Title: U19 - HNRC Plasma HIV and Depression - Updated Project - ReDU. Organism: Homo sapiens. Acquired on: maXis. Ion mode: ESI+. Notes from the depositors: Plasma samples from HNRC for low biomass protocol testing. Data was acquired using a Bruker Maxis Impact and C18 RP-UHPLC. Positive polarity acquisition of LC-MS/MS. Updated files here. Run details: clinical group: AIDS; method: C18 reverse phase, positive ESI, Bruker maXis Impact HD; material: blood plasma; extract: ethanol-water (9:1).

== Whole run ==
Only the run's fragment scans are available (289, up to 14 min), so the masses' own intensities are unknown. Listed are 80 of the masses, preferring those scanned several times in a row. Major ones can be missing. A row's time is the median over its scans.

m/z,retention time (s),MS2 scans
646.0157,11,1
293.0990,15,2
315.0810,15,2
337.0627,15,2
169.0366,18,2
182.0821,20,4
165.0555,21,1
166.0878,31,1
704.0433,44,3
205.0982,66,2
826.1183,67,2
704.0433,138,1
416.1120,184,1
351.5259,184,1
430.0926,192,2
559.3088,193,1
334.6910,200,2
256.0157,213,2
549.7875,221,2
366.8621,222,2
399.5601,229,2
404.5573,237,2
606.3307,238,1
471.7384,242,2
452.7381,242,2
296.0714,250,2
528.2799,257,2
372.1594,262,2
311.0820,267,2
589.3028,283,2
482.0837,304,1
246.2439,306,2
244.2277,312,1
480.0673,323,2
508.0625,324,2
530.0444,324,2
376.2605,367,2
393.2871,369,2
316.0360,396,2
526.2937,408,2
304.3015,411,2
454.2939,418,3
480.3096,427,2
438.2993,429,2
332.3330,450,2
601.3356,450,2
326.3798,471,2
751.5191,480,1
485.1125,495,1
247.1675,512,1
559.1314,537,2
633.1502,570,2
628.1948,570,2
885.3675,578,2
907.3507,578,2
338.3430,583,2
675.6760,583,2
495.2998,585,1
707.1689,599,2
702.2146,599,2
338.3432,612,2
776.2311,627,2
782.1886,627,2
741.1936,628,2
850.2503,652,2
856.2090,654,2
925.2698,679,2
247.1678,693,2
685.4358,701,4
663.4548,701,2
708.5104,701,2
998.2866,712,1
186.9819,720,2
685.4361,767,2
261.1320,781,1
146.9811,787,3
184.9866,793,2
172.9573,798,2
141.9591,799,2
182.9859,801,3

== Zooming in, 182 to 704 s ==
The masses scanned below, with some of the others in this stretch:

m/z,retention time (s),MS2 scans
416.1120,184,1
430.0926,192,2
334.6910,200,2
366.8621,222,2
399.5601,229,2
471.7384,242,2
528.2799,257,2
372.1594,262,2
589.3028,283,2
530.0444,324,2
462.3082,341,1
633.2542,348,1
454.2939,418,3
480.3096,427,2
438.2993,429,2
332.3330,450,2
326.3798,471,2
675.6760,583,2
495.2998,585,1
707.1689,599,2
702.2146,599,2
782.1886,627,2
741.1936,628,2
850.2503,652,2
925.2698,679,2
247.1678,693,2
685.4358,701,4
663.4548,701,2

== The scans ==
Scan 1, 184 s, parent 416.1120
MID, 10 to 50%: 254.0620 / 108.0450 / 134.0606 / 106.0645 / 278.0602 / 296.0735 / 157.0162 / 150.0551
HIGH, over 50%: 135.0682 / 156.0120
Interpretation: Tentatively Cc1cc(NS(=O)(=O)c2ccc(NC3OC(CO)C(O)C(O)C3O)cc2)no1 (C16H21N3O8S, [M+H]+). Confidence 0.60. Likely class: Benzene and substituted derivatives.
Peaks: m/z 296.0735 C14H16O5S+• | m/z 278.0602 C12H12N3O3S+ (C4H10O5 lost) | m/z 156.0120 C6H6NO2S+ | m/z 150.0551 C8H8NO2+ | m/z 135.0682 C8H9NO+• | m/z 134.0606 C8H8NO+ | m/z 108.0450 C6H6NO+ | m/z 106.0645 C7H8N+
Chance of each structure for C16H21N3O8S [M+H]+: Cc1cc(NS(=O)(=O)c2ccc(NC3OC(CO)C(O)C(O)C3O)cc2)no1 0.60 | not listed 0.40

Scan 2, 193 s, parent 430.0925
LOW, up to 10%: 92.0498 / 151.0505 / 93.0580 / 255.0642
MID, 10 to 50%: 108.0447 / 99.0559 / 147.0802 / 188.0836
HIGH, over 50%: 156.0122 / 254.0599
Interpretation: [M+H]+ of C16H19N3O9S, probably Cc1cc(N(C2OC(C(=O)O)C(O)C(O)C2O)S(=O)(=O)c2ccc(N)cc2)no1. Confidence 0.72. Likely class: Organooxygen compounds.
Peaks: m/z 254.0599 C10H12N3O3S+ from *N(c1cc(C)on1)S(=O)(=O)c1ccc(N)cc1 | m/z 156.0122 C6H6NO2S+ from *S(=O)(=O)c1ccc(N)cc1 | m/z 151.0505 C7H7N2O2+ | m/z 147.0802 C10H11O+ | m/z 108.0447 C6H6NO+ | m/z 99.0559 C4H7N2O+ | m/z 92.0498 C6H6N+ from *c1ccc(N)cc1
Chance of each structure for C16H19N3O9S [M+H]+: Cc1cc(N(C2OC(C(=O)O)C(O)C(O)C2O)S(=O)(=O)c2ccc(N)cc2)no1 0.72 | Cc1cc(N(C(=O)C2OC(O)C(O)C(O)C2O)S(=O)(=O)c2ccc(N)cc2)no1 0.04 | not listed 0.24

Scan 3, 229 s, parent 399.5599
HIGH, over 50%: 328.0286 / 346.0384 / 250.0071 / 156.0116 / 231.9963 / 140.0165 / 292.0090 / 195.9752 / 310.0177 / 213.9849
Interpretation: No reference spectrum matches. No confident formula.

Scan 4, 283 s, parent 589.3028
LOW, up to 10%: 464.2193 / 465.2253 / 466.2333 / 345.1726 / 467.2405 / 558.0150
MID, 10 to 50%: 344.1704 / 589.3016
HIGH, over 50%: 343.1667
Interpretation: Tentatively C=CC1=C(C)C(CC2=NC(=Cc3[nH]c(CC4NC(=O)C(C)=C4CC)c(C)c3CCC(=O)O)C(CCC(=O)O)=C2C)NC1=O (C33H40N4O6, [M+H]+). Confidence 0.54. Likely class: Tetrapyrroles and derivatives.
Peaks: m/z 589.3016 precursor | m/z 466.2333 C26H32N3O5+ (C7H9NO lost) | m/z 465.2253 C28H33O6+ (C5H8N4 lost) | m/z 464.2193 C26H30N3O5+ (C7H11NO lost) | m/z 343.1667 C19H23N2O4+
Chance of each structure for C33H40N4O6 [M+H]+: C=CC1=C(C)C(CC2=NC(=Cc3[nH]c(CC4NC(=O)C(C)=C4CC)c(C)c3CCC(=O)O)C(CCC(=O)O)=C2C)NC1=O 0.54 | not listed 0.46

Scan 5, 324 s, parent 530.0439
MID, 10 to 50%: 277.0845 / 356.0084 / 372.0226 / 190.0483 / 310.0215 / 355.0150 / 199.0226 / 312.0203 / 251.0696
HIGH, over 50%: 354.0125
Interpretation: C20H17ClF3NNaO9+; most likely C20H17ClF3NO9 as [M+Na]+. No structure assigned. Confidence 0.87.
Peaks: m/z 354.0125 C14H9ClF3NNaO3+ (C6H8O6 lost)
Chance of each structure for C20H17ClF3NO9 [M+Na]+: O=C1Nc2c(OC3OC(C(=O)O)C(O)C(O)C3O)cc(Cl)cc2C(C#CC2CC2)(C(F)(F)F)O1 0.27 | O=C(OC1OC(C(=O)O)C(O)C(O)C1O)c1ccccc1Nc1ccc(O)c(Cl)c1C(F)(F)F (in silico) 0.03 | not listed 0.70

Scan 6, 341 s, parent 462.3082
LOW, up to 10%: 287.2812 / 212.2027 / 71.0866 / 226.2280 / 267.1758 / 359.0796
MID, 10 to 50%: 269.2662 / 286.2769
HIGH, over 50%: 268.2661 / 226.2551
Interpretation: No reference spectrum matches. No confident formula. Precursor loses C6H8O6 to 286.2769. Low-mass fragments fit 71.0866 C5H11+.

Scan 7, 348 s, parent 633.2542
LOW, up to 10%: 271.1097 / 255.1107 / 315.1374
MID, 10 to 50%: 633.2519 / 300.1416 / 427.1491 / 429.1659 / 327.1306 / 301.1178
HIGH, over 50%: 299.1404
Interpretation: Ion formula probably C33H37N4O9+. Confidence 0.66.
Peaks: m/z 633.2519 precursor | m/z 327.1306 C13H19N4O6+ | m/z 301.1178 C16H17N2O4+ | m/z 299.1404 C17H19N2O3+ | m/z 271.1097 C15H15N2O3+ | m/z 255.1107 C10H15N4O4+

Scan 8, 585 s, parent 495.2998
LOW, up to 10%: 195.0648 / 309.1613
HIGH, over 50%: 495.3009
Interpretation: Composition C29H45NaO3P+; not identified further. Another ion of the same compound would help confirm this.

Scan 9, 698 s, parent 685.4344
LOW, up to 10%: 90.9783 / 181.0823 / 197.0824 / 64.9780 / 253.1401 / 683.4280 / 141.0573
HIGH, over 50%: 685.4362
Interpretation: Composition C42H63NaO4P+; not identified further. Another ion of the same compound would help confirm this.

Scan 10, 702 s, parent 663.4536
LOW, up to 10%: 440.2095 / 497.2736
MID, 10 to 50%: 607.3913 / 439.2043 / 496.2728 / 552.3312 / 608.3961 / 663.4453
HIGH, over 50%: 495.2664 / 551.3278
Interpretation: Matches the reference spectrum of Tris(2,4-di-tert-butylphenyl)phosphate. Formula C42H63O4P, ion [M+H]+, structure O(c1ccc(C(C)(C)C)cc1C(C)(C)C)P(=O)(Oc1ccc(C(C)(C)C)cc1C(C)(C)C)Oc1ccc(C(C)(C)C)cc1C(C)(C)C. (Organic phosphoric acids and derivatives).
Peaks: m/z 607.3913 C38H56O4P+ (C4H8 lost) | m/z 551.3278 C34H48O4P+ (C8H16 lost) | m/z 496.2728 C30H41O4P+• | m/z 495.2664 C30H40O4P+ (C12H24 lost) | m/z 439.2043 C26H32O4P+

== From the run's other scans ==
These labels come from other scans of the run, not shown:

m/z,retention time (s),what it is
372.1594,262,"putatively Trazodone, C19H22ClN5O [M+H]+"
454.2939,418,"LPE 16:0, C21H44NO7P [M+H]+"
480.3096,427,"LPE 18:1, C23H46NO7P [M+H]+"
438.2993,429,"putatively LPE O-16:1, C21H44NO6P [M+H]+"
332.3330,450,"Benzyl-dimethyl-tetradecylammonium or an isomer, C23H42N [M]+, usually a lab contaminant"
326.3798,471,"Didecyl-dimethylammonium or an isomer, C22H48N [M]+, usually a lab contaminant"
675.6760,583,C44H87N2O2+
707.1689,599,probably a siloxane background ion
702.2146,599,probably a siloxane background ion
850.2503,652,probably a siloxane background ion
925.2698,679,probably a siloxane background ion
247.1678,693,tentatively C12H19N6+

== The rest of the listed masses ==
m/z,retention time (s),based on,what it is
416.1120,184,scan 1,"tentatively Cc1cc(NS(=O)(=O)c2ccc(NC3OC(CO)C(O)C(O)C3O)cc2)no1, C16H21N3O8S [M+H]+"
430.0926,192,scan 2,"likely Cc1cc(N(C2OC(C(=O)O)C(O)C(O)C2O)S(=O)(=O)c2ccc(N)cc2)no1, C16H19N3O9S [M+H]+"
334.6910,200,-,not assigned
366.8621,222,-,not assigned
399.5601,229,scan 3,not assigned
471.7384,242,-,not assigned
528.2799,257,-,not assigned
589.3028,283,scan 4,"tentatively C=CC1=C(C)C(CC2=NC(=Cc3[nH]c(CC4NC(=O)C(C)=C4CC)c(C)c3CCC(=O)O)C(CCC(=O)O)=C2C)NC1=O, C33H40N4O6 [M+H]+"
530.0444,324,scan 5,probably C20H17ClF3NO9 [M+Na]+
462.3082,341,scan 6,not assigned
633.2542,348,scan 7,tentatively C33H37N4O9+
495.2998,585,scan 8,probably C29H45NaO3P+
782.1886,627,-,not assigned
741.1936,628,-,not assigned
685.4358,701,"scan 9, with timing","probably [M+Na]+ of the molecule that gives 663.4548 (putatively Tris(2,4-di-tert-butylphenyl)phosphate), usually a lab contaminant"
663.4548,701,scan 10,"putatively Tris(2,4-di-tert-butylphenyl)phosphate, C42H63O4P [M+H]+, usually a lab contaminant"

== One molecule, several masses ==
- At 701 s, 2 masses probably come from one molecule, putatively Tris(2,4-di-tert-butylphenyl)phosphate (C42H63O4P), usually a lab contaminant: 663.4548 [M+H]+ and 685.4358 [M+Na]+.